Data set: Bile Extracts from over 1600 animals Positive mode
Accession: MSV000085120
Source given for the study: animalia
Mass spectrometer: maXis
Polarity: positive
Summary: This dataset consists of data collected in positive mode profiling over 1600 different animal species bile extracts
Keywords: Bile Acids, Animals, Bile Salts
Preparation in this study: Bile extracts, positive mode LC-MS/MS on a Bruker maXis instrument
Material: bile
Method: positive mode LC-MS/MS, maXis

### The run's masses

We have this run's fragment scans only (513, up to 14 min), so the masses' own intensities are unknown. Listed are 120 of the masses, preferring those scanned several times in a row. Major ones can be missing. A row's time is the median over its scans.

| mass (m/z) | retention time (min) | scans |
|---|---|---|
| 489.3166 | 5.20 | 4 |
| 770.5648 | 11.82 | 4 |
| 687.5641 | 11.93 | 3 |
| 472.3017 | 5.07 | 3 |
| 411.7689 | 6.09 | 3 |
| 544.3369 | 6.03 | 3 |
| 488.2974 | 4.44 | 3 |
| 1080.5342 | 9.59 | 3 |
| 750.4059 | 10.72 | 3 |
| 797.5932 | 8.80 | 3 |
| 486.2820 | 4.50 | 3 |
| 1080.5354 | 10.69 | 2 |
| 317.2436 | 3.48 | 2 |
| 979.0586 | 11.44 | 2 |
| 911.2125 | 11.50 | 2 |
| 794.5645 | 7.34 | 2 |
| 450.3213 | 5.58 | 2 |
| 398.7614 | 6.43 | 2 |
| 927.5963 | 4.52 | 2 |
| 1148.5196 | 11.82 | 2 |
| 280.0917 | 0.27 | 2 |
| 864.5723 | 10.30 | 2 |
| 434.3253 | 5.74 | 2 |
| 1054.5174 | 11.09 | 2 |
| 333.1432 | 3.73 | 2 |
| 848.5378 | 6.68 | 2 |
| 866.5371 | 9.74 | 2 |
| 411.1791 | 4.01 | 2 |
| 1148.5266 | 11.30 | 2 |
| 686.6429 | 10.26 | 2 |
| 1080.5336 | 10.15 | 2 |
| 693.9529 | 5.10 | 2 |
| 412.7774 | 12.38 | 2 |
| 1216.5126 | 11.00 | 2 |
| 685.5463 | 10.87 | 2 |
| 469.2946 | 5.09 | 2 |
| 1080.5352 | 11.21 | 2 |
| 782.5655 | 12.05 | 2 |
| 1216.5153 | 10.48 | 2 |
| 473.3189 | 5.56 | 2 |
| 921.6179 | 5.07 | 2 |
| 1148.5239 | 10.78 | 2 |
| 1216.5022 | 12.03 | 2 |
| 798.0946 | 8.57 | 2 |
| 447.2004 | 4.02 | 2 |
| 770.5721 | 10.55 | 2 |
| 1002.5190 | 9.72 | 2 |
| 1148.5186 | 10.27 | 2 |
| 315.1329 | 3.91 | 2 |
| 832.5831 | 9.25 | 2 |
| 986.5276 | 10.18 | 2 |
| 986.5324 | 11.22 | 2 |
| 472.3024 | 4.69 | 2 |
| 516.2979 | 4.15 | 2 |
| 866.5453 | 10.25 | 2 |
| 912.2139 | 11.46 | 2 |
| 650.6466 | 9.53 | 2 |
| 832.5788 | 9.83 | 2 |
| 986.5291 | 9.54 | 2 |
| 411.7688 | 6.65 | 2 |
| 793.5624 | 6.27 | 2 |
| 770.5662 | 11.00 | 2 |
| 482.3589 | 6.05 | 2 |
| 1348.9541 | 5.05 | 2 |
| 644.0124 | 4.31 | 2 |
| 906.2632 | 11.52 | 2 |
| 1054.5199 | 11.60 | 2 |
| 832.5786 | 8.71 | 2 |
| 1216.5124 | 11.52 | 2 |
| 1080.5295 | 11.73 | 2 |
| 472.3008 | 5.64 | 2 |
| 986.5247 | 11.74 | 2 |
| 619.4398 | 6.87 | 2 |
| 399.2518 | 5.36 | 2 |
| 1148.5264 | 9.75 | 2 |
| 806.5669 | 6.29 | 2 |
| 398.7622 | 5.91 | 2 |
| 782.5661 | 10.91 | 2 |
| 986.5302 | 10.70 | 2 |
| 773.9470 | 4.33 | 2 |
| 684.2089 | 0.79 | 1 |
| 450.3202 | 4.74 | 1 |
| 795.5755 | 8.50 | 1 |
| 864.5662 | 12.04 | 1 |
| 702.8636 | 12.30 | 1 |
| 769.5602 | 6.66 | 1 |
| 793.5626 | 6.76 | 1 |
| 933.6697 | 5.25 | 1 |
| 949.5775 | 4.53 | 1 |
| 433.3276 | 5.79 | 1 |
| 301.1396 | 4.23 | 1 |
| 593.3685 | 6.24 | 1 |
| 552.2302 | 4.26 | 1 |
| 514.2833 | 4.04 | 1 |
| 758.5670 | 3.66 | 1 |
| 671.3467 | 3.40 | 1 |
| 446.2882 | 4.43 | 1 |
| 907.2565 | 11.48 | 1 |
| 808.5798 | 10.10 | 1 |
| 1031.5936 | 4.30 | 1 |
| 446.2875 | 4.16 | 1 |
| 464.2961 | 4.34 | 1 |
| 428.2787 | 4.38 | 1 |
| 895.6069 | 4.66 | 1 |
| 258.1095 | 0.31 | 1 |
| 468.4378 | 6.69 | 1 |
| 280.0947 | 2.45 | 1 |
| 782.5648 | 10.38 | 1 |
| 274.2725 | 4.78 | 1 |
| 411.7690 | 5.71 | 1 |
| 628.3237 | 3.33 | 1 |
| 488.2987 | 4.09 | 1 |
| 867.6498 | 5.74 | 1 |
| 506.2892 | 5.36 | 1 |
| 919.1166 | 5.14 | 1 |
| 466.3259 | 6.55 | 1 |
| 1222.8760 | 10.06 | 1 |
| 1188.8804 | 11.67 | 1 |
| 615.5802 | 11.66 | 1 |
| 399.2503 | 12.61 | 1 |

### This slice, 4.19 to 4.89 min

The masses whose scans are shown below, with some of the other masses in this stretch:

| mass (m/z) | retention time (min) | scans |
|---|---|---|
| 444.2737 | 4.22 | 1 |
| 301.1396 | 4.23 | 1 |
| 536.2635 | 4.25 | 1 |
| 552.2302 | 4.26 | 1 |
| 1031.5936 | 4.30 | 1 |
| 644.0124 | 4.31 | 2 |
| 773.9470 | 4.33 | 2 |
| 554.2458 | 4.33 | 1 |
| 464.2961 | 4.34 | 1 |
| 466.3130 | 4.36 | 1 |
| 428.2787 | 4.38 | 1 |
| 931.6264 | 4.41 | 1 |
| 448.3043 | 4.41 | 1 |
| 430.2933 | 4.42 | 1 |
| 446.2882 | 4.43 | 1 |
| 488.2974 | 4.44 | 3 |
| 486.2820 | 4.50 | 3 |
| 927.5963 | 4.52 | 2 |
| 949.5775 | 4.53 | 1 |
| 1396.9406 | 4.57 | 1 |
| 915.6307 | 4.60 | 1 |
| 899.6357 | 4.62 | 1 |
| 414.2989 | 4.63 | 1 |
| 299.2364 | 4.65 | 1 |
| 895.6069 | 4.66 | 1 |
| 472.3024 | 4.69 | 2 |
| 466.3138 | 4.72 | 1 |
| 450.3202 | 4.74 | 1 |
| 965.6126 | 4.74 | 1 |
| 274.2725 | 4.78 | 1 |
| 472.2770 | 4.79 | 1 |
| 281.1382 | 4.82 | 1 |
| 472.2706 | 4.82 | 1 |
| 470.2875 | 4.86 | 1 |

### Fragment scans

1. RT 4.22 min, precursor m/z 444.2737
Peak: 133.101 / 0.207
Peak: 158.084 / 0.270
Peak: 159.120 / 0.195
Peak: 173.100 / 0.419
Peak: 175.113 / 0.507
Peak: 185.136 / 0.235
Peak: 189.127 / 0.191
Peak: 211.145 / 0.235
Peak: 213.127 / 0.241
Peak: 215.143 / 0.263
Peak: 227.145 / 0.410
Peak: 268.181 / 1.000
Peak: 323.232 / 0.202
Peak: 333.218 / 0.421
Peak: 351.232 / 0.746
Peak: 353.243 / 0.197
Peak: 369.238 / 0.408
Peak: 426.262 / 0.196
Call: Ion formula C26H38NO5+; adduct and structure open. Likely class: Steroids and steroid derivatives.

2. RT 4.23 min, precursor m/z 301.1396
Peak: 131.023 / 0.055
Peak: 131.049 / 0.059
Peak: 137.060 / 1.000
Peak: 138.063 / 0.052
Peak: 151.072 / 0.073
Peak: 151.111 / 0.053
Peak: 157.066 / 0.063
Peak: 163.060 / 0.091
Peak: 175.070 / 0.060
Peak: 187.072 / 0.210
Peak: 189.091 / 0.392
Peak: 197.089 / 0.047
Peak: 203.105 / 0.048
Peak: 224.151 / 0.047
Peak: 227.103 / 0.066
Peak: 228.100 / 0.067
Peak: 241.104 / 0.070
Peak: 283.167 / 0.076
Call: Best ion formula, uncertain: C16H22NaO4+. Another ion of the same compound would help confirm this.

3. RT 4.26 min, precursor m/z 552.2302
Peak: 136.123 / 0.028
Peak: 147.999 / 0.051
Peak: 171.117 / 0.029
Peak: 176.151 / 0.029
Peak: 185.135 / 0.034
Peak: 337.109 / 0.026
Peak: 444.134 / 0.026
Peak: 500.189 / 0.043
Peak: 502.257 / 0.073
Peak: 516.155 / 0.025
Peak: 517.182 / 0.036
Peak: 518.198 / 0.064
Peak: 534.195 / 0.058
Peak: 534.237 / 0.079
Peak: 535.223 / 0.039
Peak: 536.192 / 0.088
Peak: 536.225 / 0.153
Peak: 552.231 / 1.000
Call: Low-mass fragments fit 171.117 C13H15+.

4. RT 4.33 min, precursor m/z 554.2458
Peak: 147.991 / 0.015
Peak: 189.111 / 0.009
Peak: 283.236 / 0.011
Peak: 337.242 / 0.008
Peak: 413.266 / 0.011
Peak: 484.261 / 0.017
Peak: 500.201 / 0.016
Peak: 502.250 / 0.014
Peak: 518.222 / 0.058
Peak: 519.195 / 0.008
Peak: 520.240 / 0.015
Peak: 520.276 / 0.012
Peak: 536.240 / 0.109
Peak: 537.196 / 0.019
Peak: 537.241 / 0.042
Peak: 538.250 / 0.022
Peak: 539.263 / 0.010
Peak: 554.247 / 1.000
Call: Best ion formula, uncertain: C29H36N3O8+. This scan alone may not settle the call.

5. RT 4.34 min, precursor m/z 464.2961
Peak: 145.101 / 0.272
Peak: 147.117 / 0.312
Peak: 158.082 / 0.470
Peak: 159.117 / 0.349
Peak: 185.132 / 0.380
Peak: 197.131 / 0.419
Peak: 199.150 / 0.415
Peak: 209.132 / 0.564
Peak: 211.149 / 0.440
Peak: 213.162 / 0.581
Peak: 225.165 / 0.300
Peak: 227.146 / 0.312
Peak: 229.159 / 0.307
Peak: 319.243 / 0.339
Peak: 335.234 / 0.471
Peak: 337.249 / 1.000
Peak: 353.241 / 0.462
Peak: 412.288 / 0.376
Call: Likely formula C26H41NO6 ([M+H]+, ion C26H42NO6+). Likely class: Steroids and steroid derivatives.
Candidates for C26H41NO6 [M+H]+, with the chance of each:
- CC(CCC(=O)N=CC(=O)O)C1CCC2C3C(O)C(O)C4CC(O)CCC4(C)C3CCC12C: 0.19
- not listed: 0.81

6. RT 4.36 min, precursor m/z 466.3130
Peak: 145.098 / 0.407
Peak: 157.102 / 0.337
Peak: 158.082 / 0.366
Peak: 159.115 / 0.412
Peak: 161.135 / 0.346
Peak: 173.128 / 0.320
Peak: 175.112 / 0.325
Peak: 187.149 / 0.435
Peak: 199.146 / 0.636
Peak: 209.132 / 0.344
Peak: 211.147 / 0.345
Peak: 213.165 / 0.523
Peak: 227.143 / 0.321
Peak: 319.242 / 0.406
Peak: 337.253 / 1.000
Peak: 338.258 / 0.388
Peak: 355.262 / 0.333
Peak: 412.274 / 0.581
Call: Likely formula C26H43NO6 ([M+H]+, ion C26H44NO6+). Likely class: Steroids and steroid derivatives.
Candidates for C26H43NO6 [M+H]+, with the chance of each:
- CC(CCC(=O)NCC(=O)O)C1CCC2C3(O)CCC4CC(O)CCC4(C)C3CC(O)C12C: 0.06
- glycohyocholic acid, CC(CCC(=O)NCC(=O)O)C1CCC2C3C(O)C(O)C4CC(O)CCC4(C)C3CCC12C: 0.05
- not listed: 0.89

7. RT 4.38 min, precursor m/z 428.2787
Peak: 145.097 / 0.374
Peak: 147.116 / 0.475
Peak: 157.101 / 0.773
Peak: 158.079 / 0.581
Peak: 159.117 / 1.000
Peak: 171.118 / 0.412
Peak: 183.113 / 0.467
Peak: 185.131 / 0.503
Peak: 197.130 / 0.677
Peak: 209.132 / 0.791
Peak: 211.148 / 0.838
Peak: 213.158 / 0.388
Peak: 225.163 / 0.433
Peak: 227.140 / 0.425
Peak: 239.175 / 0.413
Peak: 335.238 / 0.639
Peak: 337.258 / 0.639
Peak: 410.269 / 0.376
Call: Mass differences fit H2O to 410.269. Likely formula C26H41NO6 ([M+H-2H2O]+, ion C26H38NO4+). Likely class: Steroids and steroid derivatives.

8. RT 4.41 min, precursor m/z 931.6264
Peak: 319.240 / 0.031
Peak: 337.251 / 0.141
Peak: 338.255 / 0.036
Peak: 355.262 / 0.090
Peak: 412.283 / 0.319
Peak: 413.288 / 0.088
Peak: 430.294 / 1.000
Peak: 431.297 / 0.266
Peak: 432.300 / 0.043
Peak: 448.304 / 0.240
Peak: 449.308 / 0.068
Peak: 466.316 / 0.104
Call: Ion formula C52H87N2O12+; adduct and structure open. Likely class: Steroids and steroid derivatives.

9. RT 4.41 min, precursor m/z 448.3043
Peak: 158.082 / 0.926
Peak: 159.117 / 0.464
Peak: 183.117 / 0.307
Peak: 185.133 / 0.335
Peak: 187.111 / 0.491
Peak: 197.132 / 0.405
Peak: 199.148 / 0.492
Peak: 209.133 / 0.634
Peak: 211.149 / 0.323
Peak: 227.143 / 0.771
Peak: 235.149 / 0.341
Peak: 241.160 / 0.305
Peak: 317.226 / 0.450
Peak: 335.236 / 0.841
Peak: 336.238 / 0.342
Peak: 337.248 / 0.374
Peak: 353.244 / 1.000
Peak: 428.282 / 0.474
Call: Ion formula C26H42NO5+; adduct and structure open. This scan alone may not settle the call.

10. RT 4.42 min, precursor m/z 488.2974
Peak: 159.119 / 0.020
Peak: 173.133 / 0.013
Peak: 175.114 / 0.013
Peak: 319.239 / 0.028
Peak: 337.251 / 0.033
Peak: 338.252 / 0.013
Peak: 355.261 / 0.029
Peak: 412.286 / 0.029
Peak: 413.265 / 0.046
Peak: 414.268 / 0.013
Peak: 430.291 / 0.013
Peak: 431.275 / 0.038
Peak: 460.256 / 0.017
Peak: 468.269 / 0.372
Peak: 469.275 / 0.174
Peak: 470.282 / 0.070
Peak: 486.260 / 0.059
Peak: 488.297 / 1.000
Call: Mass differences fit C2H5NO2 to 413.265. Likely formula C26H43NO6 ([M+Na]+, ion C26H43NNaO6+).

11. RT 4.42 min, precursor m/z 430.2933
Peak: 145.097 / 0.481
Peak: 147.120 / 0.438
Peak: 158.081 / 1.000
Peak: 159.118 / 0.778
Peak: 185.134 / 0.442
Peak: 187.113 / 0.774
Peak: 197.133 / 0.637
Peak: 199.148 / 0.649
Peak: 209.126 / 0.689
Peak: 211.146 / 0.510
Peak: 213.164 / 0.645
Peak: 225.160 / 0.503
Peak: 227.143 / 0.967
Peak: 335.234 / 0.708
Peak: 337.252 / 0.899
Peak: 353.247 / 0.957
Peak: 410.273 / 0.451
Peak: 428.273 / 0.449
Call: Comes out with scan 6, and the two masses fit one molecule, C26H43NO6, as [M+H]+ there and [M+H-2H2O]+ here. Assigned ions: 353.247 C24H33O2+, 337.252 C24H33O+, 335.234 C24H31O+, 227.143 C16H19O+, 199.148 C15H19+, 158.081 C7H12NO3+. [M+H-2H2O]+ of C26H43NO6: glycocholic acid, CC(CCC(=O)NCC(=O)O)C1CCC2C3C(O)CC4CC(O)CCC4(C)C3CC(O)C12C, or an isomer much like it. Likely class: Steroids and steroid derivatives.
Candidates for C26H43NO6 [M+H-2H2O]+, with the chance of each:
- glycocholic acid, CC(CCC(=O)NCC(=O)O)C1CCC2C3C(O)CC4CC(O)CCC4(C)C3CC(O)C12C: 0.30
- glycohyocholic acid, CC(CCC(=O)NCC(=O)O)C1CCC2C3C(O)C(O)C4CC(O)CCC4(C)C3CCC12C: 0.15
- not listed: 0.55

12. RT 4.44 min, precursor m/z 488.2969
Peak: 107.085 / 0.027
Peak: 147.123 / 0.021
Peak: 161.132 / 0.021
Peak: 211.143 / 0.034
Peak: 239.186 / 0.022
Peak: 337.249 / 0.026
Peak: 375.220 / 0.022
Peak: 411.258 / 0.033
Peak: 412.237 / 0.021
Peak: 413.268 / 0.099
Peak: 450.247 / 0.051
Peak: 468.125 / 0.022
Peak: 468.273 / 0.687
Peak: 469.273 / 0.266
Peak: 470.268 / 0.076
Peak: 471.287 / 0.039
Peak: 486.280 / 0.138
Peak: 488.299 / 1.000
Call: Mass differences fit C2H5NO2 to 413.268. Best ion formula, uncertain: C26H43NNaO6+.

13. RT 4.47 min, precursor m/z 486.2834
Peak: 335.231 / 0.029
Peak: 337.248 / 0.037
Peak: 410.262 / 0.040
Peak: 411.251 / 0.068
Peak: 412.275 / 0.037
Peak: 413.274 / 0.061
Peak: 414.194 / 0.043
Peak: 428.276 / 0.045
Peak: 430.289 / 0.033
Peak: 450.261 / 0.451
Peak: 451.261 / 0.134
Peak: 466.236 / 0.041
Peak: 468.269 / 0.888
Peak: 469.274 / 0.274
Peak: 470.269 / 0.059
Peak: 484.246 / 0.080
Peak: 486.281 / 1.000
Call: Mass differences fit 2 H2O to 450.261. Likely formula C28H39NO6 ([M+H]+, ion C28H40NO6+).

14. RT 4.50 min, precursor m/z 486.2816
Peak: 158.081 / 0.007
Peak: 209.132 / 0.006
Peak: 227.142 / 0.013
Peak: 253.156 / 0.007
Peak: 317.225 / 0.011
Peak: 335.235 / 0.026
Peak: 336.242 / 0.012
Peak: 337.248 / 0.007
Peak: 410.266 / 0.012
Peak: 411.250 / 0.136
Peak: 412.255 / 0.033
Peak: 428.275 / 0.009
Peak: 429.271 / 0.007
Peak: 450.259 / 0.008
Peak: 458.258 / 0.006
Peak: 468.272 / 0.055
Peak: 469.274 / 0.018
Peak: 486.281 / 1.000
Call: Likely formula C26H41NO6 ([M+Na]+, ion C26H41NNaO6+). Likely class: Steroids and steroid derivatives.
Candidates for C26H41NO6 [M+Na]+, with the chance of each:
- 7-oxo-glycodeoxycholate, CC(CCC(=O)NCC(=O)O)C1CCC2C3C(=O)CC4CC(O)CCC4(C)C3CC(O)C12C: 0.36
- not listed: 0.64

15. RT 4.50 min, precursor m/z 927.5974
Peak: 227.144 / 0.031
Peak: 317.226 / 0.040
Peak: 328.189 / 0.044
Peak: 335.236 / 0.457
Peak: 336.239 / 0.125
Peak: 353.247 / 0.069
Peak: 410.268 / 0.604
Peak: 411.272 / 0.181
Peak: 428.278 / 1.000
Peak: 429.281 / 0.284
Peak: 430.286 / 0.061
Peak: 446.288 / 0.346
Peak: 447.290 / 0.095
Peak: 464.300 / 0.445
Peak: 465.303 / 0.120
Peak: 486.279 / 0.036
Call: Comes out with scan 14, and the two masses fit one molecule, C26H41NO6, as [M+Na]+ there and [2M+H]+ here. The ion is then C52H83N2O12+.

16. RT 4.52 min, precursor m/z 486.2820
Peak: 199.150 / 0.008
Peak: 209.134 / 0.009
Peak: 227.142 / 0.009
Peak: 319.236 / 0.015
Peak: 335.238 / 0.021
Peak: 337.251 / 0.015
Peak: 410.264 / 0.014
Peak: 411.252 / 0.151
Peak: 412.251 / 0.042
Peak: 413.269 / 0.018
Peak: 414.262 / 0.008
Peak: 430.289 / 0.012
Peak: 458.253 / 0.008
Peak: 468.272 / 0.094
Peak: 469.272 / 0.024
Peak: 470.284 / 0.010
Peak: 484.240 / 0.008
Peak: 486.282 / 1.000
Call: Mass differences fit H2O to 468.272, C2H5NO2 to 411.252. Likely formula C26H41NO6 ([M+Na]+, ion C26H41NNaO6+). Likely class: Steroids and steroid derivatives.
Candidates for C26H41NO6 [M+Na]+, with the chance of each:
- 7-oxo-glycodeoxycholate, CC(CCC(=O)NCC(=O)O)C1CCC2C3C(=O)CC4CC(O)CCC4(C)C3CC(O)C12C: 0.22
- not listed: 0.78

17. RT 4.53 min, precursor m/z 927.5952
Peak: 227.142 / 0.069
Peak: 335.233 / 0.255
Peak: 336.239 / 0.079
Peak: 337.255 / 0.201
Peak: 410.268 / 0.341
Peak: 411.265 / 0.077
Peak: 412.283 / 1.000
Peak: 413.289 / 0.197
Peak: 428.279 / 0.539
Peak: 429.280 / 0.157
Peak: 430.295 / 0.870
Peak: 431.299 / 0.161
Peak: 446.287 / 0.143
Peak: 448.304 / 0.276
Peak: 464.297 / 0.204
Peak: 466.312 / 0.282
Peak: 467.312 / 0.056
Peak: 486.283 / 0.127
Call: Appears at about the same time as scan 14, and the two masses fit one molecule, C26H41NO6, as [M+Na]+ there and [2M+H]+ here. So this ion is probably C52H83N2O12+.

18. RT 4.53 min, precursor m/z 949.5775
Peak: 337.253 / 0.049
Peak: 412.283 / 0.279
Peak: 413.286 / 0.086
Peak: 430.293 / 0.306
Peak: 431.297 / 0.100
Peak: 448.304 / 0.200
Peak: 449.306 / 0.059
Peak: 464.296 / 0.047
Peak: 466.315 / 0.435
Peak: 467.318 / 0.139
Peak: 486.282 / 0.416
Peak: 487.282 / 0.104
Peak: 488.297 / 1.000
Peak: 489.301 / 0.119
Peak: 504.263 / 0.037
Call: Comes out with scan 14, and together they fit one molecule, C26H41NO6, as [M+Na]+ there and [2M+Na]+ here. So this ion is probably C52H82N2NaO12+.

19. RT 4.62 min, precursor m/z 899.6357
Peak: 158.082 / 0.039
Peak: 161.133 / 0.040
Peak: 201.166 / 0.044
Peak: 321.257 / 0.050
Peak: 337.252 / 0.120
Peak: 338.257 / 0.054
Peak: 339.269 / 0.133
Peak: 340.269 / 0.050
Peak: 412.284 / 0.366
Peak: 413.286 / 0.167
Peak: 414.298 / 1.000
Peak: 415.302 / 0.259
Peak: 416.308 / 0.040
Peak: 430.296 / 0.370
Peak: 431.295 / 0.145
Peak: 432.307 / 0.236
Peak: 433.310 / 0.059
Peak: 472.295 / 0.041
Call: Ion formula C52H87N2O10+; adduct and structure open. Likely class: Steroids and steroid derivatives.
Candidates for C26H43NO5 [2M+H]+, with the chance of each:
- Glycoursodeoxycholic acid, CC(CCC(=O)NCC(=O)O)C1CCC2C3C(O)CC4CC(O)CCC4(C)C3CCC12C: 0.22
- Glycohyodeoxycholic acid, CC(CCC(=O)NCC(=O)O)C1CCC2C3CC(O)C4CC(O)CCC4(C)C3CCC12C: 0.17
- not listed: 0.61

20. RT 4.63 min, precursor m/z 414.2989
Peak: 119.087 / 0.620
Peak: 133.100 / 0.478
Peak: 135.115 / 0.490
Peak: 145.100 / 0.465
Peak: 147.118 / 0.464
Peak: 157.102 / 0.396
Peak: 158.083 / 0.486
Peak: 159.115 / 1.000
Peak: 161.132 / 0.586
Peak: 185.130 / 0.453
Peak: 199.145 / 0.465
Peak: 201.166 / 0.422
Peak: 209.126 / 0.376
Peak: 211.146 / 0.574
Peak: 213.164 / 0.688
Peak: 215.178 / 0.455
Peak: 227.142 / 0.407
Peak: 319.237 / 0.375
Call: Ion formula C26H40NO3+; adduct and structure open. Some main peaks are unassigned, so the spectrum may be mixed.

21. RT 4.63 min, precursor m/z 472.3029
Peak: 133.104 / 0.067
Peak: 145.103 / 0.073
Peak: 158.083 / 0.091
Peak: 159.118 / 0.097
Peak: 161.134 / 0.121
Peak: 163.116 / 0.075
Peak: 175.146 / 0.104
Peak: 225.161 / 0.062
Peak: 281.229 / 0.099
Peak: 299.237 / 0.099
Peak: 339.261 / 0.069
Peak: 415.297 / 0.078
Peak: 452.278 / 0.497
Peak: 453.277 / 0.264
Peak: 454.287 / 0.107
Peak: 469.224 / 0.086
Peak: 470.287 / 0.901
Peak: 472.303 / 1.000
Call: Best ion formula, uncertain: C26H43NNaO5+. This scan alone may not settle the call.

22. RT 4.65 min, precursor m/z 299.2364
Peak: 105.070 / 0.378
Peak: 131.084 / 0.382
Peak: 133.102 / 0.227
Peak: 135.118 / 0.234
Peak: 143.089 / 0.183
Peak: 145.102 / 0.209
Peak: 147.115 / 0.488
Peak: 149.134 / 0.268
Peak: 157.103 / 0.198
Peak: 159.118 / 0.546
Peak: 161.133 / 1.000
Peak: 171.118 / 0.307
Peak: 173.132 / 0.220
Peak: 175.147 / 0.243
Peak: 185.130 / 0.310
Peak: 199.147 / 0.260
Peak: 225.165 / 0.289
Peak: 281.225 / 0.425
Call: Mass differences fit H2O to 281.225. Low-mass fragments fit 161.133 C12H17+, 135.118 C10H15+, 133.102 C10H13+, 105.070 C8H9+.

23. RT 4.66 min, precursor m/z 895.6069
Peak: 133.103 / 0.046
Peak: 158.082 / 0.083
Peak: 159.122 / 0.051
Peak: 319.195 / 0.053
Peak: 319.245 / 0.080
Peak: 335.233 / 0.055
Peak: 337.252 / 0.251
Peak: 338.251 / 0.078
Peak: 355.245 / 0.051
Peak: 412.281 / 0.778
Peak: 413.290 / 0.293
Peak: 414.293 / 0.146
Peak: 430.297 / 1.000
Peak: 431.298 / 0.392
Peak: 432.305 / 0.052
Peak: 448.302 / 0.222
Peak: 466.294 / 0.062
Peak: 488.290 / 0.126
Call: Best ion formula, uncertain: C52H83N2O10+. Another ion of the same compound would help confirm this.

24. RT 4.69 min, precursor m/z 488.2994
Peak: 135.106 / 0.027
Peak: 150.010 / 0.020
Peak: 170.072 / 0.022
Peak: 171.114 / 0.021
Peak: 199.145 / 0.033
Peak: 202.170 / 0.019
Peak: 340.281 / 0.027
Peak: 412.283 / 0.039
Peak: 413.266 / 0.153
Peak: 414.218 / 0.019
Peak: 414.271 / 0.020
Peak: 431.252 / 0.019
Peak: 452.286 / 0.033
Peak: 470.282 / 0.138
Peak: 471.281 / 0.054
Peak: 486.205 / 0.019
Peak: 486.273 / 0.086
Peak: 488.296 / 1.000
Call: Mass differences fit C2H5NO2 to 413.266. Likely formula C26H43NO6 ([M+Na]+, ion C26H43NNaO6+).

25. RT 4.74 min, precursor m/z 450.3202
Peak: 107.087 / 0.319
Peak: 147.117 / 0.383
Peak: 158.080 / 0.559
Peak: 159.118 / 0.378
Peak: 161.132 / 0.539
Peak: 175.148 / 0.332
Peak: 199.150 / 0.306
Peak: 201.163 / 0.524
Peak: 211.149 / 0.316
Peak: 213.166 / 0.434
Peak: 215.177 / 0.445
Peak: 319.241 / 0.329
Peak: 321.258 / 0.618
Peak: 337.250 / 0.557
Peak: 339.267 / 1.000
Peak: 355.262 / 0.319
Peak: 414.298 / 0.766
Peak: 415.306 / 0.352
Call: Mass differences fit 2 H2O to 414.298. Likely Glycoursodeoxycholic acid, CC(CCC(=O)NCC(=O)O)C1CCC2C3C(O)CC4CC(O)CCC4(C)C3CCC12C (C26H43NO5, [M+H]+). Likely class: Steroids and steroid derivatives.
Candidates for C26H43NO5 [M+H]+, with the chance of each:
- Glycoursodeoxycholic acid, CC(CCC(=O)NCC(=O)O)C1CCC2C3C(O)CC4CC(O)CCC4(C)C3CCC12C: 0.80
- glycodeoxycholic acid, CC(CCC(=O)NCC(=O)O)C1CCC2C3CCC4CC(O)CCC4(C)C3CC(O)C12C: 0.03
- not listed: 0.17

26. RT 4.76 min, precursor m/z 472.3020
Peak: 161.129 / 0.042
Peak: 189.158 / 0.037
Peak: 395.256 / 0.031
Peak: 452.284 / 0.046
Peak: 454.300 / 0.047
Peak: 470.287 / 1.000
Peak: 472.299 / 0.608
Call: Appears at about the same time as scan 25, and together they fit one molecule, C26H43NO5, as [M+H]+ there and [M+Na]+ here. That would make the ion C26H43NNaO5+.

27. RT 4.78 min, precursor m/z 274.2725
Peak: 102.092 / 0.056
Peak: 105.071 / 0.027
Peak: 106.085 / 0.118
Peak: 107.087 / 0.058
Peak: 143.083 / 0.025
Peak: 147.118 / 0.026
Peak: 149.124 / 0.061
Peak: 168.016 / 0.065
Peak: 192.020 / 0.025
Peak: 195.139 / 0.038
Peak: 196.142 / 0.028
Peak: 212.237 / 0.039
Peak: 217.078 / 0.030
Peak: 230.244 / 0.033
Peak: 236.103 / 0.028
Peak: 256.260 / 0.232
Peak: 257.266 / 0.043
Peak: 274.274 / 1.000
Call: Fragment formulas: 106.085 C4H12NO2+, 102.092 C5H12NO+. Best ion formula, uncertain: C16H36NO2+.

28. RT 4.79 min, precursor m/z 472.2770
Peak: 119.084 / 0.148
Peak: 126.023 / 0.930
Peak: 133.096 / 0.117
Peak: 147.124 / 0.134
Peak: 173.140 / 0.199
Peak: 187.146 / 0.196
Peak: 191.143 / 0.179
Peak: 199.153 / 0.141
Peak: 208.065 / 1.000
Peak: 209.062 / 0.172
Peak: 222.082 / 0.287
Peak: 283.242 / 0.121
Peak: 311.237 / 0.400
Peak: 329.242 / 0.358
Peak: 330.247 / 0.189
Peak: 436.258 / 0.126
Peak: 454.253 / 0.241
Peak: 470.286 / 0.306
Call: Mass differences fit 2 H2O to 436.258. Low-mass fragments fit 147.124 C5H15N4O+, 133.096 C5H13N2O2+.

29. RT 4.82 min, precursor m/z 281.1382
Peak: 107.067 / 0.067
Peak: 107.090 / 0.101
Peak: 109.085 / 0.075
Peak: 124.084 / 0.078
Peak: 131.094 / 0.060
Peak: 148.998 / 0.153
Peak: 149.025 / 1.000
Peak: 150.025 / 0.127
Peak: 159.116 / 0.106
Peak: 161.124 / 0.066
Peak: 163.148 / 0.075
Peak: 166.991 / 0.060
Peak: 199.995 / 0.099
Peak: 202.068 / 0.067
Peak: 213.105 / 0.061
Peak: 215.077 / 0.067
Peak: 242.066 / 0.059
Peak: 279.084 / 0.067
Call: Best ion formula, uncertain: C15H21O5+. This scan alone may not settle the call. Some main peaks are unassigned, so the spectrum may be mixed.

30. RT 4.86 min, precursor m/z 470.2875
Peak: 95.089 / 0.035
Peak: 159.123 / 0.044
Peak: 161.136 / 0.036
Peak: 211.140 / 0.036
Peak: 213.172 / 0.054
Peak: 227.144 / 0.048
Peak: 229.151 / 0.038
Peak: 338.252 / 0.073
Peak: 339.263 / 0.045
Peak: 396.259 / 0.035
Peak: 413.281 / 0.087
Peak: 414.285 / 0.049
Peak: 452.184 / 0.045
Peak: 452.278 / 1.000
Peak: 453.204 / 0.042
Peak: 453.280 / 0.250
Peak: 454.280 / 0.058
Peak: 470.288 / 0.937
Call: Mass differences fit H2O to 452.278. Best ion formula, uncertain: C26H41NNaO5+. This scan alone may not settle the call.

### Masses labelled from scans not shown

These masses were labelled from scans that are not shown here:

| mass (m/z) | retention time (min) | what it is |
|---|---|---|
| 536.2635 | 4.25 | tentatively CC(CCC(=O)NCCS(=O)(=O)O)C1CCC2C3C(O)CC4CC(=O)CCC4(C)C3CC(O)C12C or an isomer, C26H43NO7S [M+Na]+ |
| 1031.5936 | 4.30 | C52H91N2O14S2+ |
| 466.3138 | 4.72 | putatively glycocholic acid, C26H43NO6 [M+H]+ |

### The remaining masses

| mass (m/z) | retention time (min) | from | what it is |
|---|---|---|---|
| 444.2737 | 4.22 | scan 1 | C26H38NO5+ |
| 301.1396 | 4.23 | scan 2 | tentatively C16H22NaO4+ |
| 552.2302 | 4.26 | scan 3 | unlabelled |
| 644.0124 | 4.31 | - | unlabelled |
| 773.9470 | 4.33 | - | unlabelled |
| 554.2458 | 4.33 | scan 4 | tentatively C29H36N3O8+ |
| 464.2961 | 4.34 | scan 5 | probably C26H41NO6 [M+H]+ |
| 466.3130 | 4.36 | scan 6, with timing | probably [M+H]+ of the molecule that gives 430.2933 (glycocholic acid or an isomer) |
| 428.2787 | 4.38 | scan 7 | probably C26H41NO6 [M+H-2H2O]+ |
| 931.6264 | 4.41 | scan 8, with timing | probably [2M+H]+ of the molecule that gives 430.2933 (glycocholic acid or an isomer) |
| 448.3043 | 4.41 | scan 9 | probably C26H42NO5+ |
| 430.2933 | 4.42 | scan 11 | glycocholic acid or an isomer, C26H43NO6 [M+H-2H2O]+ |
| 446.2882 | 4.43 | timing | probably [M+H-H2O]+ of the molecule that gives 927.5963 (C26H41NO6) |
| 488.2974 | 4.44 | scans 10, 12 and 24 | probably C26H43NO6 [M+Na]+ |
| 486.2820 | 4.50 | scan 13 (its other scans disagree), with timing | probably C28H39NO6 [M+H]+, though it may just be [M+Na]+ of the molecule that gives 927.5963 (C26H41NO6) |
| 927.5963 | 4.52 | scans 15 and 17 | probably C26H41NO6 [2M+H]+ |
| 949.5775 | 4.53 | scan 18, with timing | probably [2M+Na]+ of the molecule that gives 927.5963 (C26H41NO6) |
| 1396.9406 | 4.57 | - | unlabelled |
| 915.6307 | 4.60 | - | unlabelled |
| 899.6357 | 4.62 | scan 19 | C52H87N2O10+ |
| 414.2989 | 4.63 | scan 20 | probably C26H40NO3+ (the spectrum may be mixed) |
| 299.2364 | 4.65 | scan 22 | unlabelled |
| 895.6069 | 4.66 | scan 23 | tentatively C52H83N2O10+ |
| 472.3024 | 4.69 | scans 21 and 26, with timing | probably [M+Na]+ of the molecule that gives 450.3202 (likely Glycoursodeoxycholic acid) |
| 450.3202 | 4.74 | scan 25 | likely Glycoursodeoxycholic acid, C26H43NO5 [M+H]+ |
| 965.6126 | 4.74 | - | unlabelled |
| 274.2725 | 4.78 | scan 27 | tentatively C16H36NO2+ |
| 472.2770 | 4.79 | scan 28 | unlabelled |
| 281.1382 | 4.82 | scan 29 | tentatively C15H21O5+ (the spectrum may be mixed) |
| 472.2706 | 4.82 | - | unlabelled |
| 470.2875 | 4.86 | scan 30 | tentatively C26H41NNaO5+ |

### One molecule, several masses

- At 4.42 min, 3 masses probably come from one molecule, glycocholic acid or an isomer (C26H43NO6): 430.2933 [M+H-2H2O]+, 466.3130 [M+H]+ and 931.6264 [2M+H]+.
- At 4.52 min, 3 masses probably come from one molecule, C26H41NO6: 927.5963 [2M+H]+, 446.2882 [M+H-H2O]+ and 949.5775 [2M+Na]+.
- At 4.74 min, 2 masses probably come from one molecule, likely Glycoursodeoxycholic acid (C26H43NO5): 450.3202 [M+H]+ and 472.3024 [M+Na]+.